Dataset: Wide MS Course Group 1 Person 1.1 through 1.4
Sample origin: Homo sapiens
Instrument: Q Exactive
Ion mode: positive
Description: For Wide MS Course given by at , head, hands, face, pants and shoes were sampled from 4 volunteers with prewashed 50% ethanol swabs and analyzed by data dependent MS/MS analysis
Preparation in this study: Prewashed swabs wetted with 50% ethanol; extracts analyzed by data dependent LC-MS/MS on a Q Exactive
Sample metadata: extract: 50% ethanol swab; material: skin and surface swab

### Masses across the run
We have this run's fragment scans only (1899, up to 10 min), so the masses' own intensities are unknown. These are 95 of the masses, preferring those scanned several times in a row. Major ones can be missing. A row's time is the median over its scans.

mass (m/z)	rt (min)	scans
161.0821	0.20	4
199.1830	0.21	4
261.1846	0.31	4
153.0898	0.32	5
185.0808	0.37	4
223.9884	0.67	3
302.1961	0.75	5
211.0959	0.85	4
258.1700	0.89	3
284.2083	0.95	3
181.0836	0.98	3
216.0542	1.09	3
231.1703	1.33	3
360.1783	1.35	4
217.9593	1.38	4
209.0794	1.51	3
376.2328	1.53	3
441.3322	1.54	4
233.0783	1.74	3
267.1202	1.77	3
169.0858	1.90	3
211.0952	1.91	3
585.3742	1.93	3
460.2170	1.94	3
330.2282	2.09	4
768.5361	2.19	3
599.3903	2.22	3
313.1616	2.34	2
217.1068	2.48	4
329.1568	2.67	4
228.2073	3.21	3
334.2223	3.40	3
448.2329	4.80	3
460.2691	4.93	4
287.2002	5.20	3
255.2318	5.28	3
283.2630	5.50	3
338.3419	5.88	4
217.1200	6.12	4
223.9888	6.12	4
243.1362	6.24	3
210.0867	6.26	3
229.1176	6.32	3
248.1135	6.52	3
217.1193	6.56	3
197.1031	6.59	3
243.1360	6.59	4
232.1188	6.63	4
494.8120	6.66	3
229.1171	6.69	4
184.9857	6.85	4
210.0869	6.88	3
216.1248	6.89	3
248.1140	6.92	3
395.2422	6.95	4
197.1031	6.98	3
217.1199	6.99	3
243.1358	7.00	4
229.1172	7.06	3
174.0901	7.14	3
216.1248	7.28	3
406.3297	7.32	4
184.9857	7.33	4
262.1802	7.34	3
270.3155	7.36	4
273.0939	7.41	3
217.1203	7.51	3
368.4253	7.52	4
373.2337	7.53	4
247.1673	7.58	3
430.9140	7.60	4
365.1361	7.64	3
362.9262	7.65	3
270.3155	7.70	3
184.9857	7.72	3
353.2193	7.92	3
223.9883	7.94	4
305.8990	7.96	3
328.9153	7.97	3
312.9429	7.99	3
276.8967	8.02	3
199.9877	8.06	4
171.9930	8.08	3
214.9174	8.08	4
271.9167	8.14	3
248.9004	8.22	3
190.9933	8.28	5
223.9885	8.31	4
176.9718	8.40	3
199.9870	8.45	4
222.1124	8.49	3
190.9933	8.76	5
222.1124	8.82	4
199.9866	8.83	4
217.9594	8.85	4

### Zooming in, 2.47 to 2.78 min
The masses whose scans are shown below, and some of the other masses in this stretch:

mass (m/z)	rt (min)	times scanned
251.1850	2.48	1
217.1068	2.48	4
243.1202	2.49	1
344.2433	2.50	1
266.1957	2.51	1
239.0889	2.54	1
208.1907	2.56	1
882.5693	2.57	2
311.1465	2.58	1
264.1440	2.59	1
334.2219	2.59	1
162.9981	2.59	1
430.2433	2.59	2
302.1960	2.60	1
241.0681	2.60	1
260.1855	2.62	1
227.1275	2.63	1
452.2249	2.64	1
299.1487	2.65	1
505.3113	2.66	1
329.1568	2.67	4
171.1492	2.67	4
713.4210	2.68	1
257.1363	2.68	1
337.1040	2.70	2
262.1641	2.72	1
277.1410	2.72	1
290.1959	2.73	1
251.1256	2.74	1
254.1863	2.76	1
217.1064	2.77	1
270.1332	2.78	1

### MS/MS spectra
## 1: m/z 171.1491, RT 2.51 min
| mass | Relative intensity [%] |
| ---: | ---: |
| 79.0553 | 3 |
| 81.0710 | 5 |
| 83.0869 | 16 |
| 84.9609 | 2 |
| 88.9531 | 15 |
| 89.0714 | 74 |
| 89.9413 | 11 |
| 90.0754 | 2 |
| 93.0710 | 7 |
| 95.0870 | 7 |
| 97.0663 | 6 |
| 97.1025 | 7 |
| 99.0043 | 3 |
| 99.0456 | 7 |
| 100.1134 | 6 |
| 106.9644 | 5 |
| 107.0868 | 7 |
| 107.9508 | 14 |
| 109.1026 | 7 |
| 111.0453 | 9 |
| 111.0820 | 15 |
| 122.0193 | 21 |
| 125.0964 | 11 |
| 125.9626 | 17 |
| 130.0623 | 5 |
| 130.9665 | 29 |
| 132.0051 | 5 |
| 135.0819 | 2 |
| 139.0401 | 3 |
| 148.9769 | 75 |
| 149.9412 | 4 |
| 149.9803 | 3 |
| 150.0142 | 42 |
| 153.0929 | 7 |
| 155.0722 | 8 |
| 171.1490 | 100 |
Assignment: Tentative composition C9H19N2O+. Some main peaks are unassigned, so the spectrum may be mixed.

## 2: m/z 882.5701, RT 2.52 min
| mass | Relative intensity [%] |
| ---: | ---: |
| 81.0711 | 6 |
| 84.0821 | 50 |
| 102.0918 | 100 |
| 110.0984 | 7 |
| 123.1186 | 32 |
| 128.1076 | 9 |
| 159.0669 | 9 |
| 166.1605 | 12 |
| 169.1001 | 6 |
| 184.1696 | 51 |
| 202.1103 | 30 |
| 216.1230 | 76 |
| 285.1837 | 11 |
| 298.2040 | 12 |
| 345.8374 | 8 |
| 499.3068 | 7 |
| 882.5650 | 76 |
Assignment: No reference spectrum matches. No formula scored well. By mass alone: 159.0669 C8H7N4+, 128.1076 C7H14NO+, 102.0918 C5H12NO+.

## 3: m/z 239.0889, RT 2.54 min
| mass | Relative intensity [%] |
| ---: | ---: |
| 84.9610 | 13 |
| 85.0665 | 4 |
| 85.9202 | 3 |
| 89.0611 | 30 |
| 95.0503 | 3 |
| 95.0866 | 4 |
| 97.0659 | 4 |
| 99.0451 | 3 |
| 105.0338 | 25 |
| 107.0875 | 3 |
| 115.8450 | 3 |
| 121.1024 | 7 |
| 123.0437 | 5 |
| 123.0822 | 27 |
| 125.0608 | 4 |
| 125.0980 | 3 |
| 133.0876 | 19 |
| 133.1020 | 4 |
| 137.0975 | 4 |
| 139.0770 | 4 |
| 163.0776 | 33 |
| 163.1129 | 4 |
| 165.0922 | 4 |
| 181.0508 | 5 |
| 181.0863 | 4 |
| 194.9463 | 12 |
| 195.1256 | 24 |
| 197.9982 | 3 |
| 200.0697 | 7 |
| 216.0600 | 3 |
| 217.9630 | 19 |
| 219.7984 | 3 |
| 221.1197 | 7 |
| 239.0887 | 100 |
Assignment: Tentative composition C10H16NaO5+. This scan alone may not settle the call.

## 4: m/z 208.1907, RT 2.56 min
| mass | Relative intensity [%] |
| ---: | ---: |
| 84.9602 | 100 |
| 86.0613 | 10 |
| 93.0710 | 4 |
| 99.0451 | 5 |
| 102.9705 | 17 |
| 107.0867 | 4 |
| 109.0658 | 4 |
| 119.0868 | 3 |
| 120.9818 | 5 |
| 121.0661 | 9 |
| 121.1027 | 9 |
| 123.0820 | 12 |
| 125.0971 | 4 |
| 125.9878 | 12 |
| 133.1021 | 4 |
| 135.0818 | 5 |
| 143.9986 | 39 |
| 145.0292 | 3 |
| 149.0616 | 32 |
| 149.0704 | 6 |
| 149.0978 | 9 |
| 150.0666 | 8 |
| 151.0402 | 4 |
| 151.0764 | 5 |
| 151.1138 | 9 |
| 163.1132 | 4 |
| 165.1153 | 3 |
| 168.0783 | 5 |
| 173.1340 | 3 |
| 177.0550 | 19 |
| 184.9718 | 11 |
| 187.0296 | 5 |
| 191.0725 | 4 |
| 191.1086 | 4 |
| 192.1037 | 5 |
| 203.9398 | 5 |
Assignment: Tentative composition C10H26NO3+. This spectrum alone may not be enough to confirm it. Some main peaks are unassigned, so the spectrum may be mixed.

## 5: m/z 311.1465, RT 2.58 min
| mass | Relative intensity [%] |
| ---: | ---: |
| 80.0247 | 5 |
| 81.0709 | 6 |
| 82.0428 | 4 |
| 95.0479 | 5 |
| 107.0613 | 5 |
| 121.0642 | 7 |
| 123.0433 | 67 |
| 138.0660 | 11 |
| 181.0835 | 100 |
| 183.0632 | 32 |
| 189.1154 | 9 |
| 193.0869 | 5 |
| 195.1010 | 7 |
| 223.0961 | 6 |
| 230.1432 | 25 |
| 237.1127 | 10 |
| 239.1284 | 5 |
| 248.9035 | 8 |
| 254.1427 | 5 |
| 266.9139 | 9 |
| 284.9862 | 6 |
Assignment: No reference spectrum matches. Ranked ion formulas (unconfirmed): C12H19N6O4+ 0.18. By mass alone: 138.0660 C6H8N3O+.

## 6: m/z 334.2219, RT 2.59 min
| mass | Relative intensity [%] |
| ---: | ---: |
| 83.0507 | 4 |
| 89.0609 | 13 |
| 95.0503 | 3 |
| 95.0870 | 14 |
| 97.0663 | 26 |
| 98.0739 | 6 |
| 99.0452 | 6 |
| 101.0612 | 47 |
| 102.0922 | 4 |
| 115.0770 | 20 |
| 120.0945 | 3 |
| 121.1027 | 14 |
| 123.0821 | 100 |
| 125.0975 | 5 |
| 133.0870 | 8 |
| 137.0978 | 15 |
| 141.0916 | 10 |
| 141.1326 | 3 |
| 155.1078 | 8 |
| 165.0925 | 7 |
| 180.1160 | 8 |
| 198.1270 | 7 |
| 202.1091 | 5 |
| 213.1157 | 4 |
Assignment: Composition C16H32NO6+; not identified further. This scan alone may not settle the call. Some main peaks are unassigned, so the spectrum may be mixed.

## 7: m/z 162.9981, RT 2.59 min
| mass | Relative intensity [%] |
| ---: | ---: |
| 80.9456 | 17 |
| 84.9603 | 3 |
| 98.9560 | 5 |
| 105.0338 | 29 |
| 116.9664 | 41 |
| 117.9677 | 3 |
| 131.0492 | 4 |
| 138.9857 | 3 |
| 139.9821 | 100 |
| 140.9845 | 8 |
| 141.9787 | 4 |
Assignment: Reads as inorganic or metal-containing ion. (p = 0.80)

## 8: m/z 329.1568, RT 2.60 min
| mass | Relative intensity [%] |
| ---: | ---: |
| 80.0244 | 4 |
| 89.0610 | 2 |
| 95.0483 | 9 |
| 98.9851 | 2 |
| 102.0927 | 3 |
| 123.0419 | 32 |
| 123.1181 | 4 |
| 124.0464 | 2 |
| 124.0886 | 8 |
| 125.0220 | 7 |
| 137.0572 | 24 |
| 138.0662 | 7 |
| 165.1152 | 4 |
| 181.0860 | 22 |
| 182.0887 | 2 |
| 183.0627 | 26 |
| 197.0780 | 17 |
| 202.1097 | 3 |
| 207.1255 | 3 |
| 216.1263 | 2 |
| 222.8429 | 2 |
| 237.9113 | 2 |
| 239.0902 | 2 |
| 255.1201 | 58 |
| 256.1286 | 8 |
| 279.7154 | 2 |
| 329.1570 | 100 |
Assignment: Ion C14H26NaO7+, likely [M+Na]+ of C14H26O7; structure open. (p = 0.80).
Fragment ions: m/z 329.1570 C14H26NaO7+ (precursor) | m/z 255.1201 C11H20NaO5+ (C3H6O2 lost) | m/z 197.0780 C8H14NaO4+ (C6H12O3 lost) | m/z 183.0627 C7H12NaO4+ (C7H14O3 lost) | m/z 137.0572 C6H10NaO2+ (C8H16O5 lost) | m/z 125.0220 C4H6NaO3+ | m/z 123.1181 C9H15+ | m/z 123.0419 C5H8NaO2+

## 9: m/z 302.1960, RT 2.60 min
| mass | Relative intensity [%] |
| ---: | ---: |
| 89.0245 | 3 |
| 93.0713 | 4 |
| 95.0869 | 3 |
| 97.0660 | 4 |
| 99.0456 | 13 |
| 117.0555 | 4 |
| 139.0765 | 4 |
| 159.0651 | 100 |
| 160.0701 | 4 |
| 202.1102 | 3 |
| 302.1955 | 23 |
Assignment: Tentative composition C15H28NO5+. (p = 0.58).
Fragment ions: m/z 302.1955 C15H28NO5+ (precursor) | m/z 159.0651 C7H11O4+ (C8H17NO lost) | m/z 139.0765 C8H11O2+ (C7H17NO3 lost)

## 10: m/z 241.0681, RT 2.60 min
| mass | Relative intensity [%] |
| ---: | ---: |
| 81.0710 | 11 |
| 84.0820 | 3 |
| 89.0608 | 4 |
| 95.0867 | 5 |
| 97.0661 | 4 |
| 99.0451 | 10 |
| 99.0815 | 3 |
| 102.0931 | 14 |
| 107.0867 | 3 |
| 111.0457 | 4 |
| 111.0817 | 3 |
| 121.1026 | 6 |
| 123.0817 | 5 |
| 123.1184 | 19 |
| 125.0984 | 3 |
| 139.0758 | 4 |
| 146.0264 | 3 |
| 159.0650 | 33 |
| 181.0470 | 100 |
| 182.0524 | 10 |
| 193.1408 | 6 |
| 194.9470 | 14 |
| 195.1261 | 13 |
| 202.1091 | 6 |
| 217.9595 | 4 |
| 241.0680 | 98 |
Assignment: Tentatively triacetin, CC(=O)OCC(COC(C)=O)OC(C)=O (C9H14O6, [M+Na]+). (p = 0.57).
Fragment ions: m/z 241.0680 C9H14NaO6+ (precursor) | m/z 181.0470 C7H10NaO4+ (C2H4O2 lost) | m/z 159.0650 C7H11O4+ (C2H3NaO2 lost) | m/z 123.0817 C8H11O+ (CH3NaO5 lost) | m/z 99.0451 C5H7O2+ (C4H7NaO4 lost) | m/z 97.0661 C6H9O+ (C3H5NaO5 lost) | m/z 95.0867 C7H11+ (C2H3NaO6 lost) | m/z 81.0710 C6H9+ (C3H5NaO6 lost)
Ranked candidates for C9H14O6 [M+Na]+: triacetin, CC(=O)OCC(COC(C)=O)OC(C)=O 0.57 | dimethyl 3-acetyloxypentanedioate, COC(=O)CC(CC(=O)OC)OC(C)=O 0.05 | not listed 0.38

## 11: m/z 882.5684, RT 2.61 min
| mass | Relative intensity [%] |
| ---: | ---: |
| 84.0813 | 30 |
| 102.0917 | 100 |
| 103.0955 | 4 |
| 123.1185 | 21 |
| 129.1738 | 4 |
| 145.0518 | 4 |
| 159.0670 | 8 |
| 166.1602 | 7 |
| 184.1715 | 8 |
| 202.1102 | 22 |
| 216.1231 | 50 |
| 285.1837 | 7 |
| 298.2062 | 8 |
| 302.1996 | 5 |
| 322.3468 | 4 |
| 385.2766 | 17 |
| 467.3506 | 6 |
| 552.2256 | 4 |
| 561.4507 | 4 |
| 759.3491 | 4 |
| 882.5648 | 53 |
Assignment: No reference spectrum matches. No formula scored well. By mass alone: 159.0670 C8H7N4+, 102.0917 C5H12NO+, 84.0813 C5H10N+.

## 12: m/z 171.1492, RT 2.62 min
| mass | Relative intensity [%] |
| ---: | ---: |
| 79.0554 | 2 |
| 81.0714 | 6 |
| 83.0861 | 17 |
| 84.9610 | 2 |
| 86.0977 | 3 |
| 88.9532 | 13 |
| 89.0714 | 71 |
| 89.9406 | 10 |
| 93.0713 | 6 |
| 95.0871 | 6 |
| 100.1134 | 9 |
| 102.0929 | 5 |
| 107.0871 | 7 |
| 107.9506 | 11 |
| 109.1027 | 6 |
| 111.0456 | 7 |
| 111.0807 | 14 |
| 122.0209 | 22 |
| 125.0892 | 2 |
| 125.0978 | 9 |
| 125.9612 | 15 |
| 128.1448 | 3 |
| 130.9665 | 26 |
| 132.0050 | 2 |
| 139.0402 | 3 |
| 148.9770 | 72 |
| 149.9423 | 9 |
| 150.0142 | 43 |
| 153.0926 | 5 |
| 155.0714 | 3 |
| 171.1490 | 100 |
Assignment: Tentative composition C9H19N2O+. Some main peaks are unassigned, so the spectrum may be mixed.

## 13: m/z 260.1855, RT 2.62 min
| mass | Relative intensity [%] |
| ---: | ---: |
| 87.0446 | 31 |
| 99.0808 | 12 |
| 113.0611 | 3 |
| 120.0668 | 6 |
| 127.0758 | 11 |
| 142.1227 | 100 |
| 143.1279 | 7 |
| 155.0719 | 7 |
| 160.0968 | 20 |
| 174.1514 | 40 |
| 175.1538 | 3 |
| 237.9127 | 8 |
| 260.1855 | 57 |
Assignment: Tentative composition C13H26NO4+. (p = 0.89).
Fragment ions: m/z 260.1855 C13H26NO4+ (precursor) | m/z 160.0968 C7H14NO3+ (C6H12O lost) | m/z 142.1227 C8H16NO+ (C5H10O3 lost) | m/z 127.0758 C7H11O2+ (C6H15NO2 lost) | m/z 120.0668 C4H10NO3+ (C9H16O lost) | m/z 99.0808 C6H11O+ (C7H15NO3 lost) | m/z 87.0446 C4H7O2+ (C9H19NO2 lost)

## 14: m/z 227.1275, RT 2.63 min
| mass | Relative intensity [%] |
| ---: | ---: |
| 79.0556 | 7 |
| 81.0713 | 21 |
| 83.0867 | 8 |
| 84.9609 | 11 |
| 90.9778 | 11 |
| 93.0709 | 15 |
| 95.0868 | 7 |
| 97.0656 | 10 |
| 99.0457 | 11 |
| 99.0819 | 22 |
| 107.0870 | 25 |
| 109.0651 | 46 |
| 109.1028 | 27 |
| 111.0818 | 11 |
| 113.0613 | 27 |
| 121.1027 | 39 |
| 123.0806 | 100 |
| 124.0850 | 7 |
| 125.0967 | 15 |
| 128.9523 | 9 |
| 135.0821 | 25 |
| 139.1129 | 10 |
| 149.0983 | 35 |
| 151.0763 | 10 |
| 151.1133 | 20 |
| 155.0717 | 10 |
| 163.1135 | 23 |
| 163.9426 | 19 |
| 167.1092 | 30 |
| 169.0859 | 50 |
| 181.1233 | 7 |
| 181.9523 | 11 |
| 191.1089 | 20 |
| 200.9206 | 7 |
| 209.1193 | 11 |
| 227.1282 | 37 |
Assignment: Composition C12H19O4+; not identified further. This scan alone may not settle the call.

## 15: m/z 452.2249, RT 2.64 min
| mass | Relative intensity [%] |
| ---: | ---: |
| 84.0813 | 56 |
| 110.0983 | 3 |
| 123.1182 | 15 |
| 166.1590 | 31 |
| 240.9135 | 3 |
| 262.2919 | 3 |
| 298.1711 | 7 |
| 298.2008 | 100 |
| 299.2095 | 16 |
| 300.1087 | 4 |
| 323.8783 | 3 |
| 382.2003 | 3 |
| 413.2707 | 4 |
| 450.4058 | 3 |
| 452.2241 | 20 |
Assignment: Tentatively COC(=O)CCC(=O)OCCN1C(C)(C)CC(OC(=O)CCC(=O)OC)CC1(C)C (C21H35NO8, [M+Na]+). (p = 0.51).
Fragment ions: m/z 452.2241 C21H35NNaO8+ (precursor) | m/z 298.2008 C14H29NNaO4+ (C7H6O4 lost) | m/z 166.1590 C11H20N+ | m/z 84.0813 C5H10N+
Ranked candidates for C21H35NO8 [M+Na]+: COC(=O)CCC(=O)OCCN1C(C)(C)CC(OC(=O)CCC(=O)OC)CC1(C)C 0.51 | not listed 0.49

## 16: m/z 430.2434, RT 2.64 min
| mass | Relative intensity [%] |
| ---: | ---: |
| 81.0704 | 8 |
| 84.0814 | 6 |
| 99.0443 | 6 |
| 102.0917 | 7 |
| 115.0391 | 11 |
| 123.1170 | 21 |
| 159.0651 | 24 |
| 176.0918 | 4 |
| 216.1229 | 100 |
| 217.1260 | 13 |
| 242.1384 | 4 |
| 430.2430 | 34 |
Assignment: Appears at about the same time as scan 15, and the two masses fit one molecule, C21H35NO8, as [M+Na]+ there and [M+H]+ here. Likely COC(=O)CCC(=O)OCCN1C(C)(C)CC(OC(=O)CCC(=O)OC)CC1(C)C (C21H35NO8, [M+H]+). (p = 0.78). Class: Carboxylic acids and derivatives.
Fragment ions: m/z 430.2430 C21H36NO8+ (precursor) | m/z 216.1229 C10H18NO4+ | m/z 176.0918 C7H14NO4+ | m/z 159.0651 C7H11O4+ (piece *CCOC(=O)CCC(=O)OC) | m/z 123.1170 C9H15+ | m/z 115.0391 C5H7O3+ (piece *C(=O)CCC(=O)OC) | m/z 102.0917 C5H12NO+ | m/z 99.0443 C5H7O2+ | m/z 84.0814 C5H10N+ tetrahydropyridinium (piperidine type) | m/z 81.0704 C6H9+
Ranked candidates for C21H35NO8 [M+H]+: COC(=O)CCC(=O)OCCN1C(C)(C)CC(OC(=O)CCC(=O)OC)CC1(C)C 0.78 | not listed 0.22

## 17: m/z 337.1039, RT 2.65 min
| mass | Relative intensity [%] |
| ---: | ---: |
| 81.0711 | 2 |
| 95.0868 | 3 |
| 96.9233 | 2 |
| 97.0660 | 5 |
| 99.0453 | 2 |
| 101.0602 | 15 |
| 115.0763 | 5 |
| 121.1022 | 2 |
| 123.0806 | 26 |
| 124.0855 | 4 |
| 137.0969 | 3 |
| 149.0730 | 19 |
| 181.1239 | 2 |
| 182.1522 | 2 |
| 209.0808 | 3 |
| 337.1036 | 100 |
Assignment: Likely Diethylene glycol dibenzoate, O=C(OCCOCCOC(=O)c1ccccc1)c1ccccc1 (C18H18O5, [M+Na]+). Another ion of the same compound would help confirm this. (p = 0.75).
Fragment ions: m/z 337.1036 C18H18NaO5+ (precursor) | m/z 209.0808 C11H13O4+ (piece *OCCOCCOC(=O)c1ccccc1) | m/z 137.0969 C9H13O+ | m/z 123.0806 C8H11O+ | m/z 121.1022 C9H13+ | m/z 115.0763 C6H11O2+ | m/z 101.0602 C5H9O2+ | m/z 99.0453 C5H7O2+ | m/z 97.0660 C6H9O+ | m/z 81.0711 C6H9+

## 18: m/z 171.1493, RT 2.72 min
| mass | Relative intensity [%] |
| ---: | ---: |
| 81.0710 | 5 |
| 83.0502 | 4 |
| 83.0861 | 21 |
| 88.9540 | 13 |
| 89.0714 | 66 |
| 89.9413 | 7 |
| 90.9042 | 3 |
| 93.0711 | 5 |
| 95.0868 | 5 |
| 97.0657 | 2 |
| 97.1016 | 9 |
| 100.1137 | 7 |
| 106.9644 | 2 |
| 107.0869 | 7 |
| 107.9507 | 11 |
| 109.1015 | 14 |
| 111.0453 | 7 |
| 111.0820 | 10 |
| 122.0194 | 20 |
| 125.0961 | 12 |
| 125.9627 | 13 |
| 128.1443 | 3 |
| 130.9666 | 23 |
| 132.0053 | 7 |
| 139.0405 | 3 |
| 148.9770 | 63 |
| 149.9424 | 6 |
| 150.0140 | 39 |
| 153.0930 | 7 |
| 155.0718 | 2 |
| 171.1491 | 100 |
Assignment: Tentative composition C9H19N2O+.

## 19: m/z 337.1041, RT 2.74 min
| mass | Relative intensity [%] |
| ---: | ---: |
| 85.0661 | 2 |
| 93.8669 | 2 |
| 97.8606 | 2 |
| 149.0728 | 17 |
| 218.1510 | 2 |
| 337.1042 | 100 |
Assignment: Composition C18H18NaO5+; not identified further. Another ion of the same compound would help confirm this.

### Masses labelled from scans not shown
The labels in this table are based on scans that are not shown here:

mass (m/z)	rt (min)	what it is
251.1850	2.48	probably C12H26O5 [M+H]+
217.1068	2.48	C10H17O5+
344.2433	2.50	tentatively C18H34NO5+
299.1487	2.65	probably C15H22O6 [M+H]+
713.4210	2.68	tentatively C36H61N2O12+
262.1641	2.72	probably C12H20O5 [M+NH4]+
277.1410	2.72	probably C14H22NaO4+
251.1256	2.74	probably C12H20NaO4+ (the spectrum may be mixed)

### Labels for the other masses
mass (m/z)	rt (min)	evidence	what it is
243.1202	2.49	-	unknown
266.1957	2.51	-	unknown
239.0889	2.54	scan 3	tentatively C10H16NaO5+
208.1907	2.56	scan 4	tentatively C10H26NO3+ (the spectrum may be mixed)
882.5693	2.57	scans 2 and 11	unknown
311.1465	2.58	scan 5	unknown
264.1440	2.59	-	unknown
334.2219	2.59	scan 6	probably C16H32NO6+ (the spectrum may be mixed)
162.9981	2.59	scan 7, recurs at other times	probably an inorganic or metal-containing ion (perhaps background, or a peak's tail)
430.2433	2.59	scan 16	likely COC(=O)CCC(=O)OCCN1C(C)(C)CC(OC(=O)CCC(=O)OC)CC1(C)C, C21H35NO8 [M+H]+, usually a lab contaminant
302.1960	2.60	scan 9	tentatively C15H28NO5+
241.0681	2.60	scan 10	tentatively triacetin, C9H14O6 [M+Na]+
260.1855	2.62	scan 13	tentatively C13H26NO4+
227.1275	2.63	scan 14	probably C12H19O4+
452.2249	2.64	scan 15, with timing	probably [M+Na]+ of the molecule that gives 430.2433 (C21H35NO8), usually a lab contaminant
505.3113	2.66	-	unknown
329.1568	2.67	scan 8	probably C14H26O7 [M+Na]+
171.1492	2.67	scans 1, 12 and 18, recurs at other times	tentatively C9H19N2O+ (the spectrum may be mixed) (perhaps background, or a peak's tail)
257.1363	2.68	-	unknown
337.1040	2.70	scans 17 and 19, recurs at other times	likely Diethylene glycol dibenzoate, C18H18O5 [M+Na]+, usually a lab contaminant (perhaps background, or a peak's tail)
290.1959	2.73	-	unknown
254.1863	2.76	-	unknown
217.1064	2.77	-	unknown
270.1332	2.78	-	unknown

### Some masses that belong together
- At 2.59 min, 2 masses probably come from one molecule, likely COC(=O)CCC(=O)OCCN1C(C)(C)CC(OC(=O)CCC(=O)OC)CC1(C)C (C21H35NO8), usually a lab contaminant: 430.2433 [M+H]+ and 452.2249 [M+Na]+.